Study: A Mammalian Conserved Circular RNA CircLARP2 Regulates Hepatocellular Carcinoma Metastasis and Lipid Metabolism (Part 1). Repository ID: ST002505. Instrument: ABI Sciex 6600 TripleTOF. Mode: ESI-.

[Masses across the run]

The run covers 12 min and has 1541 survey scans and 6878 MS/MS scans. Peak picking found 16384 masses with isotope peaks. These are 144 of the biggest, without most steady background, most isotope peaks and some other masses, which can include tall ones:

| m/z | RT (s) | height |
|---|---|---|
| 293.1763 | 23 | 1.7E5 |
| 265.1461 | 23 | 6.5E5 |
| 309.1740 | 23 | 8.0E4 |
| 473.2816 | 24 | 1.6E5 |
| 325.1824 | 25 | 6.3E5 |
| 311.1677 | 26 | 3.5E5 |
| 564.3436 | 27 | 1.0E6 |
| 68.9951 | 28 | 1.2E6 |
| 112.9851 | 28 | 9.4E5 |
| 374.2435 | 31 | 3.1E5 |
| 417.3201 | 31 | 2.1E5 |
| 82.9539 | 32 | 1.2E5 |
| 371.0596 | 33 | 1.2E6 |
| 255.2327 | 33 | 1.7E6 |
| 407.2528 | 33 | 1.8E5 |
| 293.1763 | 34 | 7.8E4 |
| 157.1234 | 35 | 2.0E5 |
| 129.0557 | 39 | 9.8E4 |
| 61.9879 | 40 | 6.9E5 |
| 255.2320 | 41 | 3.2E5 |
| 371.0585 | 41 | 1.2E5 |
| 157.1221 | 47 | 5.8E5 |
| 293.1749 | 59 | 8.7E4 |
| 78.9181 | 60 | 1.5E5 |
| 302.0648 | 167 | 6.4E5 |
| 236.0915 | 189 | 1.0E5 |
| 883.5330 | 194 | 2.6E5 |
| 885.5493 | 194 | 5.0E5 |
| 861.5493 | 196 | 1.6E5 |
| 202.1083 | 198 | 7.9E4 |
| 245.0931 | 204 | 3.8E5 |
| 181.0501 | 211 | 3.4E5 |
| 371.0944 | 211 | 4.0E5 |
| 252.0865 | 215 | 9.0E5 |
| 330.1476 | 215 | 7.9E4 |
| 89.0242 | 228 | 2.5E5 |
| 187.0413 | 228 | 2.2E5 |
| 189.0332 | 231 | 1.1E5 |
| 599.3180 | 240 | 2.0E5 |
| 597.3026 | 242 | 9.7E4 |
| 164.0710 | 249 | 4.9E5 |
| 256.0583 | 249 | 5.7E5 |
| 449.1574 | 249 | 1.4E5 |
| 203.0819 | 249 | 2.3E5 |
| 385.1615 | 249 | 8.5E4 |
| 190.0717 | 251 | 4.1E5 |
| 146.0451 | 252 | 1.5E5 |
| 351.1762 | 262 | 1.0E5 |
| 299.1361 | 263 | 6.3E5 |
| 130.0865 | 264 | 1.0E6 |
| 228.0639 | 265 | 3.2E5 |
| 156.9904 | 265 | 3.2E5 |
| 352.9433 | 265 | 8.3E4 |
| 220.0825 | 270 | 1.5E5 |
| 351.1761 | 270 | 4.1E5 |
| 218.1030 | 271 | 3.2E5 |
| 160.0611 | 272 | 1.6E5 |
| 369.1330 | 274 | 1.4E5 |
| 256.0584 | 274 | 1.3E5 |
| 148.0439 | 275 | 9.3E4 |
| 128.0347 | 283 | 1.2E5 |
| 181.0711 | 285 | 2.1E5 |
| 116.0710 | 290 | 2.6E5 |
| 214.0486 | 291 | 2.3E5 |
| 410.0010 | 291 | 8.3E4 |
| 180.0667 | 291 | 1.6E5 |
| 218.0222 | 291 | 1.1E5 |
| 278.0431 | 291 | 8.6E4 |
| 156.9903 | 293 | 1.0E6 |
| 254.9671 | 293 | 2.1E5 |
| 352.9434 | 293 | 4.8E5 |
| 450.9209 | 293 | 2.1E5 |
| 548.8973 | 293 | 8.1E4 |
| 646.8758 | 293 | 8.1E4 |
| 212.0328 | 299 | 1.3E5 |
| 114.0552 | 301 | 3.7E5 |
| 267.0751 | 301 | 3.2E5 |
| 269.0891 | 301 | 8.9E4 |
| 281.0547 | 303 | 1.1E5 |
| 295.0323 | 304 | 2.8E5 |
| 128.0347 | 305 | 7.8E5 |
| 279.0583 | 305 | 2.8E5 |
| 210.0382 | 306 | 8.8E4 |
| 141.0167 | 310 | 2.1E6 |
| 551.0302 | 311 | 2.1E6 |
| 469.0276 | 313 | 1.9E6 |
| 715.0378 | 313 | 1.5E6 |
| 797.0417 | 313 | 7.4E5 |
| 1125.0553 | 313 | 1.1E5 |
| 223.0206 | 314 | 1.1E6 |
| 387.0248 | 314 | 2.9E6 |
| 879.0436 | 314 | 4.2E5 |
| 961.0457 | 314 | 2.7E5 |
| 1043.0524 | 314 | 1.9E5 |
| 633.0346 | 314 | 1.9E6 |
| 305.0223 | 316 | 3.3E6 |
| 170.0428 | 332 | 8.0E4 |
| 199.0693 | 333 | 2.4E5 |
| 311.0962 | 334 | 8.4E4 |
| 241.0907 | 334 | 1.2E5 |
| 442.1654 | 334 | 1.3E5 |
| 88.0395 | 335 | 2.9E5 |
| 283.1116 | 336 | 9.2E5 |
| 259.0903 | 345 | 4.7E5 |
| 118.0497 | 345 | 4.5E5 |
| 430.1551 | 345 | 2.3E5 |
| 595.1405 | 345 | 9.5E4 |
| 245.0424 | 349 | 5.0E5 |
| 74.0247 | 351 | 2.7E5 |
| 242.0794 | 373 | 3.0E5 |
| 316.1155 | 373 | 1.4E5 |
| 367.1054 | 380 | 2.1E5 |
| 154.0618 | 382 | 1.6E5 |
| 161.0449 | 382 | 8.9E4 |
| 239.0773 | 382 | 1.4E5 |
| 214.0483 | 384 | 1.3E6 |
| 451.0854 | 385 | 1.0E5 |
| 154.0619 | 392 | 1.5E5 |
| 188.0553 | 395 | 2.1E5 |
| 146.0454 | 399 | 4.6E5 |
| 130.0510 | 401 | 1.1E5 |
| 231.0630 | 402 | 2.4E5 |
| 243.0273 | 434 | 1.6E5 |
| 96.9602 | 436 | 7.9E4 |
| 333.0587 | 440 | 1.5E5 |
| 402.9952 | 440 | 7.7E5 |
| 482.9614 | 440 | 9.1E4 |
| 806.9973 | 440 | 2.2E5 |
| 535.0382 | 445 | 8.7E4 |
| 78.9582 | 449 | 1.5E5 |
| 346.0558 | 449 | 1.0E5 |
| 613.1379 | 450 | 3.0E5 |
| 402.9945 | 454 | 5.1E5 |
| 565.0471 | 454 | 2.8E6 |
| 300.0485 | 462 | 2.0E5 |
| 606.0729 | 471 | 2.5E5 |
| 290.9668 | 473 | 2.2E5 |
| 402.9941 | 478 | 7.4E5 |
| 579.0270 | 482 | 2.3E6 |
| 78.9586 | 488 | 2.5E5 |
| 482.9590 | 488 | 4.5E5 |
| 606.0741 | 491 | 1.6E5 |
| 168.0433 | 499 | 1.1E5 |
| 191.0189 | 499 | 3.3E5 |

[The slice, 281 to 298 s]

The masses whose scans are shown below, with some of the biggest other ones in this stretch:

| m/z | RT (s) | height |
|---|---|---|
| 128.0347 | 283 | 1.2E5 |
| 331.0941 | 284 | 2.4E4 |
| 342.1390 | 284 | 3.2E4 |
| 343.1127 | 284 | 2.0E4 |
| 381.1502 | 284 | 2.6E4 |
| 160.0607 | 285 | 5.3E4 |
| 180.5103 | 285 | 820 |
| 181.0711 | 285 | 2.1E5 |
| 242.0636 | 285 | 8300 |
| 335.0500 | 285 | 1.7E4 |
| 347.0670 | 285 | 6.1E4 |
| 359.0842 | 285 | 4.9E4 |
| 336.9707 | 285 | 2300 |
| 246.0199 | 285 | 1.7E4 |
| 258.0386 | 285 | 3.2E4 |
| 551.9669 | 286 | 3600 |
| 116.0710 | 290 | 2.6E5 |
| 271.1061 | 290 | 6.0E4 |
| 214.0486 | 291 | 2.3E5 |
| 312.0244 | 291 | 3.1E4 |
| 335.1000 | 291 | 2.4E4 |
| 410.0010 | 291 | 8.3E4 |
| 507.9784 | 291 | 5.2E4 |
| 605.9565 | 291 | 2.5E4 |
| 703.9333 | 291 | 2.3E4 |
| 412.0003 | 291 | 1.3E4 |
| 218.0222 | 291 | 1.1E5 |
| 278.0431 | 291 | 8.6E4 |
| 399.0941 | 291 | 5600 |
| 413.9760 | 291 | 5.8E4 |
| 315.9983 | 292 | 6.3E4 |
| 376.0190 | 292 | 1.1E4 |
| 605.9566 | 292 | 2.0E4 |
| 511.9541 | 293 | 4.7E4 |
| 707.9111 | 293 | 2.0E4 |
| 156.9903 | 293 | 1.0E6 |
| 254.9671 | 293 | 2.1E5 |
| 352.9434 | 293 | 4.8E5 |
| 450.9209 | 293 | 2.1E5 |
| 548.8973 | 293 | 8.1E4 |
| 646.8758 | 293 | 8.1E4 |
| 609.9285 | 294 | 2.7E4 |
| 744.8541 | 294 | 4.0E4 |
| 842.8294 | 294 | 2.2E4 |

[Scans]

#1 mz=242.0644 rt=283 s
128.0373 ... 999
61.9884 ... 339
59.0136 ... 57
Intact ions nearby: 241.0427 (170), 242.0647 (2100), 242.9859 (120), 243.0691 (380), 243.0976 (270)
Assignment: Tentative composition C8H13NNaO6-. This ion alone may not settle the call. Much of the strong signal is not assigned to this ion.

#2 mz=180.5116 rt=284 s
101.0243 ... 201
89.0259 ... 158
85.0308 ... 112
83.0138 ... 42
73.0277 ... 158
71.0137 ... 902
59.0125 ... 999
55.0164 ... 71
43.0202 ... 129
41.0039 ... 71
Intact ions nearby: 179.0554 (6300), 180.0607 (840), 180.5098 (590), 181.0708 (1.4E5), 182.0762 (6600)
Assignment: Formula: undetermined. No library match. The spectrum may be mixed.

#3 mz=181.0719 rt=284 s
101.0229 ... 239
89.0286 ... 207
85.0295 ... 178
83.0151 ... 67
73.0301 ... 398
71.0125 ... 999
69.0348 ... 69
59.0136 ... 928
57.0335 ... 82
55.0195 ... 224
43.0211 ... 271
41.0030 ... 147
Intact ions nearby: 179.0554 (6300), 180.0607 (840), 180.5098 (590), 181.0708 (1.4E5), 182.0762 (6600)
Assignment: Tentative: Mannitol (C6H14O6, [M-H]-), OCC(O)C(O)C(O)C(O)CO, or a close isomer. Compound class: Organic oxygen compounds > Organooxygen compounds.
Peak assignments: m/z 101.0229 C4H5O3- | m/z 85.0295 C4H5O2- | m/z 83.0151 C4H3O2- | m/z 73.0301 C3H5O2- | m/z 71.0125 C3H3O2- | m/z 59.0136 C2H3O2- | m/z 57.0335 C3H5O- | m/z 55.0195 C3H3O- | m/z 41.0030 C2HO-

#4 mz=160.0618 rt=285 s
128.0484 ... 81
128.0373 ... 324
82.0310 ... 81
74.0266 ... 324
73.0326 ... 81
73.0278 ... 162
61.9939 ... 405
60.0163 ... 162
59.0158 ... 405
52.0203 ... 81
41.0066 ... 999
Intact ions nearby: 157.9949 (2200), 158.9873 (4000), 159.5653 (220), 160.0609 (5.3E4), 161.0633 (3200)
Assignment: Ion formula C6H10NO4-; adduct and structure open. Much of the strong signal is not assigned to this ion.

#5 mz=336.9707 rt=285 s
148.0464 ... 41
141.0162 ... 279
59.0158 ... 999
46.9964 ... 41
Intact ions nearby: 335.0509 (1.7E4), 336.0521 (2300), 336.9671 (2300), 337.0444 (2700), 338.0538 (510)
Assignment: Likely salt cluster ion: C8H12O8NaK2-.

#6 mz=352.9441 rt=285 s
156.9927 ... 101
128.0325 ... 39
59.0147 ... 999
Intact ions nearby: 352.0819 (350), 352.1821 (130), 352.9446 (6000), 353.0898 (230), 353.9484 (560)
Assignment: Likely salt cluster ion: C6H12O10PK2-.

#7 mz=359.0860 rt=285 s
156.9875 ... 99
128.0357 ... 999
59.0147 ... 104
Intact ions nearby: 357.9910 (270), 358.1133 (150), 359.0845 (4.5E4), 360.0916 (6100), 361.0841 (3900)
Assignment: Low-mass fragments fit 59.0147 C2H3O2-. Tentative formulas, best first: C13H19N4O4S2- 0.20. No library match.

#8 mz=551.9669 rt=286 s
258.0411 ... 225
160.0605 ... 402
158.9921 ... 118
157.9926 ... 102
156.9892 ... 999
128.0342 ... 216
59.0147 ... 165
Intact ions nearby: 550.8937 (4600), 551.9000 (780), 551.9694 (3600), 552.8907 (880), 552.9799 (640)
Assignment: Low-mass fragments fit 59.0147 C2H3O2-. Tentative formulas, best first: C16H11NO19P- 0.08. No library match.

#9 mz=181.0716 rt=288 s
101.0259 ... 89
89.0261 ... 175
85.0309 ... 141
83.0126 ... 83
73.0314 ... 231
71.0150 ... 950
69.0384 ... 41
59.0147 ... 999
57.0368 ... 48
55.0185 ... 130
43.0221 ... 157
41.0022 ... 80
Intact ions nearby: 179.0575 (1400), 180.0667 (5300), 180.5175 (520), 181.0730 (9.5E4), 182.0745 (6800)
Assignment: C6H13O6-; most likely C6H14O6 as [M-H]-. No structure assigned.
Peak assignments: m/z 101.0259 C4H5O3- | m/z 85.0309 C4H5O2- | m/z 83.0126 C4H3O2- | m/z 71.0150 C3H3O2- | m/z 59.0147 C2H3O2- | m/z 55.0185 C3H3O- | m/z 41.0022 C2HO-
Chance of each structure for C6H14O6 [M-H]-: 19% Mannitol, OCC(O)C(O)C(O)C(O)CO | 81% none of these

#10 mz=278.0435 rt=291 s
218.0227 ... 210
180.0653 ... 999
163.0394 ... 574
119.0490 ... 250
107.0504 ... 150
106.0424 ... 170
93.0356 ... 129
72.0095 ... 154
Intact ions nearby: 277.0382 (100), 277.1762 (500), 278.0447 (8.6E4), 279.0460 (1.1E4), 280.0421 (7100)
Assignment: Mass differences fit C2H4O2 to 218.0227, H3PO4 to 180.0653. Tentative formulas, best first: C9H13NO7P- 0.83; C10H13ClNO6- 0.11. Top candidate: [M-H]- of C9H14NO7P. If C9H13NO7P-: fragment formulas: 218.0227 C7H9NO5P-, 180.0653 C9H10NO3-, 119.0490 C8H7O-, 107.0504 C7H7O-, 93.0356 C6H5O-, 72.0095 C2H2NO2-. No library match.

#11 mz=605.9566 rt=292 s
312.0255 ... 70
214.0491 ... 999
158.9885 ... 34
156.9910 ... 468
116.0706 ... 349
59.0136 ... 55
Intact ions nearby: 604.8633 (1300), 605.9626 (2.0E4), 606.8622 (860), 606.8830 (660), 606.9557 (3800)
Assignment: Low-mass fragments fit 116.0706 C5H10NO2-, 59.0136 C2H3O2-. Formula: undetermined. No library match.

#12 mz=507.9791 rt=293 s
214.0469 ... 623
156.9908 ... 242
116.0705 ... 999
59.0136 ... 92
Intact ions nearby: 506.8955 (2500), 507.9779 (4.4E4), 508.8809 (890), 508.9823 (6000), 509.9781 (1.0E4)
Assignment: Low-mass fragments fit 116.0705 C5H10NO2-, 59.0136 C2H3O2-. Tentative formulas, best first: C15H11NO17P- 0.10. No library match.

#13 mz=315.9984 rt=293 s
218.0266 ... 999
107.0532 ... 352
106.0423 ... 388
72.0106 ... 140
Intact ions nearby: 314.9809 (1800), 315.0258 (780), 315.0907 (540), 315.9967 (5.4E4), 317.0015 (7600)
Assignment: Low-mass fragments fit 72.0106 C2H2NO2-. Tentative formulas, best first: C11H11ClN3O2S2- 0.43; C10H11N3O3PS2- 0.33. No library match.

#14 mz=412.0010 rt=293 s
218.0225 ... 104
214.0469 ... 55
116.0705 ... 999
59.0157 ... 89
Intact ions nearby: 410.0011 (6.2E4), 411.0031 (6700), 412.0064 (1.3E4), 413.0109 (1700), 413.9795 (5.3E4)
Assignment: Low-mass fragments fit 116.0705 C5H10NO2-. Tentative formulas, best first: C12H14NO11S2- 0.22. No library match.

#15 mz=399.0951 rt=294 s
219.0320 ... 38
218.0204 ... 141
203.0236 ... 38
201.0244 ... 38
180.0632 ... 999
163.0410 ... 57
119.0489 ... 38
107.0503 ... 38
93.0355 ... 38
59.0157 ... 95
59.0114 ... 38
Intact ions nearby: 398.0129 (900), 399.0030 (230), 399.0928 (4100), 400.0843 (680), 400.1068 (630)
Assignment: Tentative formulas, best first: C18H15N4O7- 0.12. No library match.

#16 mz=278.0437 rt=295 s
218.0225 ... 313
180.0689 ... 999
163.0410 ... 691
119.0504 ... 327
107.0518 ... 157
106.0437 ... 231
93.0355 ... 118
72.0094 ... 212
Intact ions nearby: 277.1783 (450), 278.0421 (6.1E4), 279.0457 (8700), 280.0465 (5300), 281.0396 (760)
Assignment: Mass differences fit C2H4O2 to 218.0225. Low-mass fragments fit 72.0094 C2H2NO2-. Formula: undetermined. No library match.

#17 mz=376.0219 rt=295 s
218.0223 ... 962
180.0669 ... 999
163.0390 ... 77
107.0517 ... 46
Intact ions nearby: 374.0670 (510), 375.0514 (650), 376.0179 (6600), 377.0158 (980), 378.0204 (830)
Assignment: Tentative composition C17H15BrNO4-.
Peak assignments: m/z 180.0669 C9H10NO3- | m/z 163.0390 C9H7O3- | m/z 107.0517 C7H7O-
Chance of each structure for C17H16BrNO4 [M-H]-: 9% O=C(Cc1ccc(Br)cc1)NC(Cc1ccc(O)cc1)C(=O)O | 9% O=C(Cc1ccccc1Br)NC(Cc1ccc(O)cc1)C(=O)O (in silico) | 82% none of these

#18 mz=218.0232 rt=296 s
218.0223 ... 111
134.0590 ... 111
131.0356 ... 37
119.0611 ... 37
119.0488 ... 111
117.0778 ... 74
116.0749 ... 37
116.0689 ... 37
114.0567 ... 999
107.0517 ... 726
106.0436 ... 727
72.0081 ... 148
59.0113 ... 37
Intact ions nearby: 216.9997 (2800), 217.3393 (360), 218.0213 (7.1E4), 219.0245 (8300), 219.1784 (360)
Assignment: Tentative formulas, best first: C7H9NO5P- 0.70; C8H9ClNO4- 0.15. Top candidate: [M-H]- of C7H10NO5P. If C7H9NO5P-: assigned ions: 114.0567 C5H8NO2-, 107.0517 C7H7O-, 72.0081 C2H2NO2-. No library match.

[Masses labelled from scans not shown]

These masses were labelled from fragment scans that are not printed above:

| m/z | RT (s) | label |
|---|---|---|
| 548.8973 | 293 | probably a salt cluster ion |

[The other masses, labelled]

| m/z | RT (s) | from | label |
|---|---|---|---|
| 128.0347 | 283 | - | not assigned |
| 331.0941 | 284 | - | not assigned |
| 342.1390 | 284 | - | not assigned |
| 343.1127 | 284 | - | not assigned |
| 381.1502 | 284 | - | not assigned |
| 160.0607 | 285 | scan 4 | probably C6H10NO4- (the spectrum may be mixed) |
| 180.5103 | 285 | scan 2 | not assigned |
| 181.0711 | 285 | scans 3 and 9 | tentatively Mannitol or an isomer, C6H14O6 [M-H]- |
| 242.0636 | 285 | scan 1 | tentatively C8H13NNaO6- (the spectrum may be mixed) |
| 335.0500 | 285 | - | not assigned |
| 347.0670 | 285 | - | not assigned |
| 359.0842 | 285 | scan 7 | not assigned |
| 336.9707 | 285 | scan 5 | probably a salt cluster ion |
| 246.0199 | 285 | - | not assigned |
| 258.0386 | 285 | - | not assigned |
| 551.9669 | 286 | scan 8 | not assigned |
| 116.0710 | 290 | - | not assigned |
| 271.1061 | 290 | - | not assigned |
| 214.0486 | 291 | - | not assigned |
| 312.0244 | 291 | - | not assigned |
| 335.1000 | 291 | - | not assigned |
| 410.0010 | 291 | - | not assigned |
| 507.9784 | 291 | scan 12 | not assigned |
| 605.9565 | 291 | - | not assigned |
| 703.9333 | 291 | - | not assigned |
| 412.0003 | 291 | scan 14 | not assigned |
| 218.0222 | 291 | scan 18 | not assigned |
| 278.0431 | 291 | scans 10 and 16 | not assigned |
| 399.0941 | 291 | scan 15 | not assigned |
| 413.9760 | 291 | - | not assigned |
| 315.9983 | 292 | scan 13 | not assigned |
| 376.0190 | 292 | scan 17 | tentatively C17H15BrNO4- |
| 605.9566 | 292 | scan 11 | not assigned |
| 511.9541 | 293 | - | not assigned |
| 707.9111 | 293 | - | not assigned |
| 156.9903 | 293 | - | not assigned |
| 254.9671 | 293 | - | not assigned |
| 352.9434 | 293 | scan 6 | probably a salt cluster ion |
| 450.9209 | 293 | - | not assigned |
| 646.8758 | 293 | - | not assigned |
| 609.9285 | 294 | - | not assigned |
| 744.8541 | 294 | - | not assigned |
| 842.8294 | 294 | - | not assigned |